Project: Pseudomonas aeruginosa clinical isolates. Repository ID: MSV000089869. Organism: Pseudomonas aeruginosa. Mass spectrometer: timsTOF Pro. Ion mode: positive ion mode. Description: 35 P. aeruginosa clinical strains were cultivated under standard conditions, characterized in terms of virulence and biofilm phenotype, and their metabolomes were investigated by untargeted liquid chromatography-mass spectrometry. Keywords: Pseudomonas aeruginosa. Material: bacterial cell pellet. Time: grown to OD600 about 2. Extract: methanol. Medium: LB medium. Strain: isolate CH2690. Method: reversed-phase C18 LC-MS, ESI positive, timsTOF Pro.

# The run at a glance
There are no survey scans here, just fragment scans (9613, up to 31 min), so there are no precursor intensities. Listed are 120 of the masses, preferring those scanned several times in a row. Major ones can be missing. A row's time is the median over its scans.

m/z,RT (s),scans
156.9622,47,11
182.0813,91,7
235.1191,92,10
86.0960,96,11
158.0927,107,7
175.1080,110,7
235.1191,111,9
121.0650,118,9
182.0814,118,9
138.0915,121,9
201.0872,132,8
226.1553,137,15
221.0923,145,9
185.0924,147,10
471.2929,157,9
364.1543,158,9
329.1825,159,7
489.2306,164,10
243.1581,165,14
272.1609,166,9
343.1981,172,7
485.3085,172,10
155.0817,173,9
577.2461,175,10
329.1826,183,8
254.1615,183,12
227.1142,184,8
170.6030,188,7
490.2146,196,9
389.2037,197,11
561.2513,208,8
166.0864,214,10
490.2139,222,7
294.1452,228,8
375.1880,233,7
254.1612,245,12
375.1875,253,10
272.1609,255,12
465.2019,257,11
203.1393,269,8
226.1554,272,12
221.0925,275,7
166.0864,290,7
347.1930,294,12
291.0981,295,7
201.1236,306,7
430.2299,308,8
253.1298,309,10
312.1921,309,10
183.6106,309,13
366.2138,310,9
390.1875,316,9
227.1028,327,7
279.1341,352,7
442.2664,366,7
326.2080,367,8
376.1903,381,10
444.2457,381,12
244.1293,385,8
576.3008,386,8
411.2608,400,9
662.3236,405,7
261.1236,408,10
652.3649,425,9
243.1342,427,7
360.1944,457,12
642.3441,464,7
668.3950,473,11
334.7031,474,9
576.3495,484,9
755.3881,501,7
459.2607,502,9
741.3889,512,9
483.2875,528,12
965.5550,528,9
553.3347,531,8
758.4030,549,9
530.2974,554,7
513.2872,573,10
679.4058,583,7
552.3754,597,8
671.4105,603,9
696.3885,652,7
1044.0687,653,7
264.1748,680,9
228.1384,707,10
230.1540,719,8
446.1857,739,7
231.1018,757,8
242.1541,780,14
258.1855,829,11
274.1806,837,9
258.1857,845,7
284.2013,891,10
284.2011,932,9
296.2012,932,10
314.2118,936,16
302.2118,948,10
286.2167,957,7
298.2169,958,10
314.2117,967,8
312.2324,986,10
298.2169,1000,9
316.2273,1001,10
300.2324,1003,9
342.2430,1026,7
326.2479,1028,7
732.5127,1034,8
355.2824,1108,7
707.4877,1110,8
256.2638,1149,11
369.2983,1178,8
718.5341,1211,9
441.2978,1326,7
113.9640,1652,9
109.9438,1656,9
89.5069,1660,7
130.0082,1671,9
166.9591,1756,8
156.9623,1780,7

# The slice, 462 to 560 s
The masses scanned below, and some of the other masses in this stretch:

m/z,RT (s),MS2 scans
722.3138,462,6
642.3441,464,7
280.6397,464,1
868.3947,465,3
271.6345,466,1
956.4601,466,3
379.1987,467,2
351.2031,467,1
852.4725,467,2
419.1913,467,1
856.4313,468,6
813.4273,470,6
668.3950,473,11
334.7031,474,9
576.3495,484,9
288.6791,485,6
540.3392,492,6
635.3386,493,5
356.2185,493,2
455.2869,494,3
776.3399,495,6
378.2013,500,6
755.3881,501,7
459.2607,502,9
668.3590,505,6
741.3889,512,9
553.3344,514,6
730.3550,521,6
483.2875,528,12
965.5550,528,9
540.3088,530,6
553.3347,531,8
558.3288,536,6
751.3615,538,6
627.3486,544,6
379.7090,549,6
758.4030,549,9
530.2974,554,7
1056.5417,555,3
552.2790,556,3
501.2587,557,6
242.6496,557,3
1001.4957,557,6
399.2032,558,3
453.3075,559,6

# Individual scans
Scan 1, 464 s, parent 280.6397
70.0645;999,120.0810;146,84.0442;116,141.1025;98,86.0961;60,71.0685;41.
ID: Fragments with one fitting formula: 70.0645 C4H8N+. Commonly read as 70.0645 (proline immonium), though other structures fit.

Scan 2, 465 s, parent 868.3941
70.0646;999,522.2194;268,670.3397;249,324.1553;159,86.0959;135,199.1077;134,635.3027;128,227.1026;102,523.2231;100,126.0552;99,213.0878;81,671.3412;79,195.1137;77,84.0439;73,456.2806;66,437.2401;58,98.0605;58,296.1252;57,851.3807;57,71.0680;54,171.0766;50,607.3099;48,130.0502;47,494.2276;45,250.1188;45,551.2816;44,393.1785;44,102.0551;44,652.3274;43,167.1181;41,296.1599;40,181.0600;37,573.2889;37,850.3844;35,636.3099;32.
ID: Fragments with one fitting formula: 126.0552 C6H8NO2+, 98.0605 C5H8NO+, 86.0959 C5H12N+, 84.0439 C4H6NO+, 70.0646 C4H8N+. Commonly read as 70.0646 (proline immonium), though other structures fit.

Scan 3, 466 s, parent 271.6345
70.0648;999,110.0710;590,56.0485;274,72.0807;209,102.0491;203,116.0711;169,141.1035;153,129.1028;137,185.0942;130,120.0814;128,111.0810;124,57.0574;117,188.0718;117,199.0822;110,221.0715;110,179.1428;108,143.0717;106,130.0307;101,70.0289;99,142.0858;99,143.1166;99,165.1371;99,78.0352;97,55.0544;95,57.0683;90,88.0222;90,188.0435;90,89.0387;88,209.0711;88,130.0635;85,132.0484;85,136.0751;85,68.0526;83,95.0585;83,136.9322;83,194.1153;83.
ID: Fragments with one fitting formula: 70.0648 C4H8N+, 70.0289 C3H4NO+, 55.0544 C4H7+. Commonly read as 70.0648 (proline immonium), though other structures fit.

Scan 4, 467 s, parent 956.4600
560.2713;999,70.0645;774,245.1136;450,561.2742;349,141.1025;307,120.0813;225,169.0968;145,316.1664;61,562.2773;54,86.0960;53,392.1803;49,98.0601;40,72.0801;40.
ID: Fragments with one fitting formula: 141.1025 C7H13N2O+, 120.0813 C8H10N+, 86.0960 C5H12N+. Commonly read as 120.0813 (phenylalanine immonium), though other structures fit.

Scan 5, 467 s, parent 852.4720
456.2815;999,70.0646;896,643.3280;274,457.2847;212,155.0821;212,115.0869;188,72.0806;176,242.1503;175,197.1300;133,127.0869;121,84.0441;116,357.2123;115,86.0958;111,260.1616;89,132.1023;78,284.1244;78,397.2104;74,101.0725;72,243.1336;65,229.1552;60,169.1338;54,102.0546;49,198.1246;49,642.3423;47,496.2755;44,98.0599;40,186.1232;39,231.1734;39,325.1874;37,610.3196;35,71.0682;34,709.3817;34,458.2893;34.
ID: Fragments with one fitting formula: 155.0821 C7H11N2O2+, 127.0869 C6H11N2O+, 115.0869 C5H11N2O+, 72.0806 C4H10N+, 70.0646 C4H8N+. Commonly read as 70.0646 (proline immonium), though other structures fit.

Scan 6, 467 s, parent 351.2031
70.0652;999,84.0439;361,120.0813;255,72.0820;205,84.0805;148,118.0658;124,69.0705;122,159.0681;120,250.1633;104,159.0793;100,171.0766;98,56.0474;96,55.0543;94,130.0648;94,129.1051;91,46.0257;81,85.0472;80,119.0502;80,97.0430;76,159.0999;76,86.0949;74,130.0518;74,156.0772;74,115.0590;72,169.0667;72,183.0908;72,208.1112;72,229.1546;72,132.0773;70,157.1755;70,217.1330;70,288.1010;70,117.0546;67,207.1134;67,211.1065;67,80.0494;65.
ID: Assigned ions: 120.0813 C8H10N+, 118.0658 C8H8N+, 84.0805 C5H10N+, 84.0439 C4H6NO+, 70.0652 C4H8N+, 69.0705 C5H9+. Best ion formula, uncertain: C17H27N4O4+.
Candidates for C17H26N4O4 [M+H]+, with the chance of each: CC(=O)N1CCCC1C(=O)N1CCCC1C(=O)N1CCCC1C(N)=O: 0.10; something else: 0.90

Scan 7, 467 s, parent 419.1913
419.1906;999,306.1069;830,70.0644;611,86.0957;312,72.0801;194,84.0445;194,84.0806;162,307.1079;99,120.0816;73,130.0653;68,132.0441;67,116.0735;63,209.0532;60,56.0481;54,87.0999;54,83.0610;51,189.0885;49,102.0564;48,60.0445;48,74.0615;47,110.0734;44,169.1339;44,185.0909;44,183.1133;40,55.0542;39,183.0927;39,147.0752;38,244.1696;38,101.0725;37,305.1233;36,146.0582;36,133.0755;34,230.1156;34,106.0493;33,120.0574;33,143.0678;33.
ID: C18H28N4NaO6+; most likely C18H28N4O6 as [M+Na]+. No structure assigned. A better scan would help confirm this.

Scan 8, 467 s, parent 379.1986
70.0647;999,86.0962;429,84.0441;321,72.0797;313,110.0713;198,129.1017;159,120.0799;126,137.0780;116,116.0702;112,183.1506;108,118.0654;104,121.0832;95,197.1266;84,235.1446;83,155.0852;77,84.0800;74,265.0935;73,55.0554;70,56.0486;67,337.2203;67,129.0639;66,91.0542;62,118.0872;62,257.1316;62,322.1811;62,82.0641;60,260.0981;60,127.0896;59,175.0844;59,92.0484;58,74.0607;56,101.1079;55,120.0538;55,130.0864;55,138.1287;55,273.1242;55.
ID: Elutes with scan 7, and the two masses fit one molecule, C18H28N4O6, as [M+Na]+ there and [M+H-H2O]+ here. So this ion is probably C18H27N4O5+.

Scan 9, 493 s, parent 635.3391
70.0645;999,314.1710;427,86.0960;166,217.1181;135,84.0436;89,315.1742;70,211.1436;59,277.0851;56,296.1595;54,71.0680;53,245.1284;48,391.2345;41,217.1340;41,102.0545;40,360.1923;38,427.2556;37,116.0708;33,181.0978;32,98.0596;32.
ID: C30H47N6O9+; most likely C30H46N6O9 as [M+H]+. No structure assigned.
Candidates for C30H46N6O9 [M+H]+, with the chance of each: CC(C)CC(NC(=O)C1CCCN1C(=O)C1CCC(=O)N1)C(=O)N1CCCC1C(=O)N1CCCC1C(=O)NC(C(=O)O)C(C)O (in silico): 0.12; something else: 0.88

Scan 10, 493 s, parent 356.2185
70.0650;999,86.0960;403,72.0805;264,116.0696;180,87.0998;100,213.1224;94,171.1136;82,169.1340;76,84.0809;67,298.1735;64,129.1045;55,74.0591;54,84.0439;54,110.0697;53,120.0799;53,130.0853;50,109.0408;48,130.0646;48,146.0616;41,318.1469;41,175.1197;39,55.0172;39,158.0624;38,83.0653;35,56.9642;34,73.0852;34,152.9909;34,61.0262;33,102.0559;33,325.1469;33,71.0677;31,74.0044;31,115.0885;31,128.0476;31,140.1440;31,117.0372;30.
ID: Fragments: 86.0960 C5H12N+, 70.0650 C4H8N+. Best ion formula, uncertain: C17H30N3O5+.

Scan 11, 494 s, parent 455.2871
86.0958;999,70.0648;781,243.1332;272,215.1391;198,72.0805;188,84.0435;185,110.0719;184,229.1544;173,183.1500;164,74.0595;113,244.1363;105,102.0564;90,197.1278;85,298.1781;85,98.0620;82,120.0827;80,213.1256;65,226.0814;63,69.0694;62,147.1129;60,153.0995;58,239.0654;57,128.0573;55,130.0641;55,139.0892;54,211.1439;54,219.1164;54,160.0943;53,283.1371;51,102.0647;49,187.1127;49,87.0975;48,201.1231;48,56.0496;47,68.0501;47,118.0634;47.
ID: Fragments with one fitting formula: 147.1129 C6H15N2O2+, 74.0595 C3H8NO+, 72.0805 C4H10N+, 70.0648 C4H8N+, 69.0694 C5H9+. Commonly read as 70.0648 (proline immonium), though other structures fit.

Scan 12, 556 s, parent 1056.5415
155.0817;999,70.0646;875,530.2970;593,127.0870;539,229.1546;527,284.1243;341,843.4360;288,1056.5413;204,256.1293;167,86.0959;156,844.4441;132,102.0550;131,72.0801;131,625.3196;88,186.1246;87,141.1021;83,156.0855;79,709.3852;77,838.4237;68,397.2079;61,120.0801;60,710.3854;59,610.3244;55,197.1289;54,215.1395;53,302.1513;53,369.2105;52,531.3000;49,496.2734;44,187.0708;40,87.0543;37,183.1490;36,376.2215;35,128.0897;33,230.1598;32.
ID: Fragments with one fitting formula: 155.0817 C7H11N2O2+, 127.0870 C6H11N2O+, 102.0550 C4H8NO2+, 86.0959 C5H12N+, 70.0646 C4H8N+. Commonly read as 86.0959 (leucine or isoleucine immonium), 70.0646 (proline immonium), though other structures fit.

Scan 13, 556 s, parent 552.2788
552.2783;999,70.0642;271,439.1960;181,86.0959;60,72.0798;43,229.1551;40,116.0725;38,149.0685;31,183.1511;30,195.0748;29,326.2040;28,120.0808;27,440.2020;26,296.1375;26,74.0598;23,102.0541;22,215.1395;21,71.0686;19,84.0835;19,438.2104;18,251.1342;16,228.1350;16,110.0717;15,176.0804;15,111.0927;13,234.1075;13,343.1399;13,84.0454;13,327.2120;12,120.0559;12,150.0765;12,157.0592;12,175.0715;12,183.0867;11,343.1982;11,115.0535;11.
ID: Fragments: 439.1960 C21H28N4NaO5+, 229.1551 C11H21N2O3+, 86.0959 C5H12N+, 70.0642 C4H8N+. Tentatively CCC(C)C(NC(=O)C1CCCN1C(=O)C(Cc1ccccc1)NC(=O)C1CCCN1C(=O)CN)C(=O)O or a related isomer (C27H39N5O6, [M+Na]+).
Candidates for C27H39N5O6 [M+Na]+, with the chance of each: CCC(C)C(NC(=O)C1CCCN1C(=O)C(Cc1ccccc1)NC(=O)C1CCCN1C(=O)CN)C(=O)O: 0.09; CC(C)CC(NC(=O)C1CCCN1C(=O)C(Cc1ccccc1)NC(=O)C1CCCN1C(=O)CN)C(=O)O: 0.04; something else: 0.87

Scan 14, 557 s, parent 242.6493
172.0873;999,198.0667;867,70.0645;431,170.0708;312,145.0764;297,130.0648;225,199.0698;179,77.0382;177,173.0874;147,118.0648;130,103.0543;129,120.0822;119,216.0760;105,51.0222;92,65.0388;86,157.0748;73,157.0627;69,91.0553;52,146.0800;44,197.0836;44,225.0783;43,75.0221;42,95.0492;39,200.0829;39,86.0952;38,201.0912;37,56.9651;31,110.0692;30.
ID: No annotation.

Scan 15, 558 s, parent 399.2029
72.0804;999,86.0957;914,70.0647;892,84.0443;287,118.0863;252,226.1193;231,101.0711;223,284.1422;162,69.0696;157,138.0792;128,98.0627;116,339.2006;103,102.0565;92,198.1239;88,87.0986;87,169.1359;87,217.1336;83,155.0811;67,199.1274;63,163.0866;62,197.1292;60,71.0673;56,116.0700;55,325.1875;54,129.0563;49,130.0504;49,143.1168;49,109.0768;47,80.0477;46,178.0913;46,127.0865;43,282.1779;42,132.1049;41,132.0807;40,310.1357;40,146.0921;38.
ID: Best ion formula, uncertain: C21H27N4O4+. A better scan would help confirm this.

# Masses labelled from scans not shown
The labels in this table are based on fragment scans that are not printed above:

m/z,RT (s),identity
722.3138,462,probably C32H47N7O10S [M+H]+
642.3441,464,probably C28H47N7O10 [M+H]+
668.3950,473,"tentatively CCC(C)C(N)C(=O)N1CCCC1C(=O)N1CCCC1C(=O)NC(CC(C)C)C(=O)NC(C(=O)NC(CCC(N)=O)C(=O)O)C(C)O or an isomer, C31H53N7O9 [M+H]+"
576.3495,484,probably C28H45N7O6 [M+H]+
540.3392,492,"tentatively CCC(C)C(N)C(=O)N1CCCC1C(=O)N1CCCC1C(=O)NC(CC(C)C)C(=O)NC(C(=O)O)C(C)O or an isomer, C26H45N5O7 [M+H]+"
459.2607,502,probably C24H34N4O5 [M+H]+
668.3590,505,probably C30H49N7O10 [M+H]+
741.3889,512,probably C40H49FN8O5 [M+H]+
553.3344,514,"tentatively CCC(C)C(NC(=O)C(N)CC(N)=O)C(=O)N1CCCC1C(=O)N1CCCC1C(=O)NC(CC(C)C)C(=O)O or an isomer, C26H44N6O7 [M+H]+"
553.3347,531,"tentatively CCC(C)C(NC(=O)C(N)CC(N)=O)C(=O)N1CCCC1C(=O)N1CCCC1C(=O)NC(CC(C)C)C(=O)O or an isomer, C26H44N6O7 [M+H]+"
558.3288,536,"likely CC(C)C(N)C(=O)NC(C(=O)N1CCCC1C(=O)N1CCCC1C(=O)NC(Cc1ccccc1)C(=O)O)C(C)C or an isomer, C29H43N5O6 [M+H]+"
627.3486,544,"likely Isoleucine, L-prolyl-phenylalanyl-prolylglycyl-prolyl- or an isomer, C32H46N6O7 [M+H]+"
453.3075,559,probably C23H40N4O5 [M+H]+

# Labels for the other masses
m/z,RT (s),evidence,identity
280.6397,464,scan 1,no label
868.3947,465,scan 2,no label
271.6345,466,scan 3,no label
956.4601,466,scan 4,no label
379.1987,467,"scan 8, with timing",probably [M+H-H2O]+ of the molecule that gives 419.1913 (C18H28N4O6)
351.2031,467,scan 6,tentatively C17H27N4O4+
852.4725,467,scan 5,no label
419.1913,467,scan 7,probably C18H28N4O6 [M+Na]+
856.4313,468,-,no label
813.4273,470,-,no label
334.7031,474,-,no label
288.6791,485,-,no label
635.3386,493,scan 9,probably C30H46N6O9 [M+H]+
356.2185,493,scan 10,tentatively C17H30N3O5+
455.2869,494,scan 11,no label
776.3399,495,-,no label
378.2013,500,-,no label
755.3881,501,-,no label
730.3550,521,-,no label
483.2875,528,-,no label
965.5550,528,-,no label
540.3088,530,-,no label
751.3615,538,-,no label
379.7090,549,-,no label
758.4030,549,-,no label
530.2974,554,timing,probably [M+H]+ of the molecule that gives 552.2790 (C27H39N5O6)
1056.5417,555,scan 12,no label
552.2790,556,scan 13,"tentatively CCC(C)C(NC(=O)C1CCCN1C(=O)C(Cc1ccccc1)NC(=O)C1CCCN1C(=O)CN)C(=O)O or an isomer, C27H39N5O6 [M+Na]+"
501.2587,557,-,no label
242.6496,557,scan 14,no label
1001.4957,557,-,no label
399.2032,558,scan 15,tentatively C21H27N4O4+

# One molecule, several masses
- At 467 s, 2 masses probably come from one molecule, C18H28N4O6: 419.1913 [M+Na]+ and 379.1987 [M+H-H2O]+.
- At 556 s, 2 masses probably come from one molecule, tentatively CCC(C)C(NC(=O)C1CCCN1C(=O)C(Cc1ccccc1)NC(=O)C1CCCN1C(=O)CN)C(=O)O or an isomer (C27H39N5O6): 552.2790 [M+Na]+ and 530.2974 [M+H]+.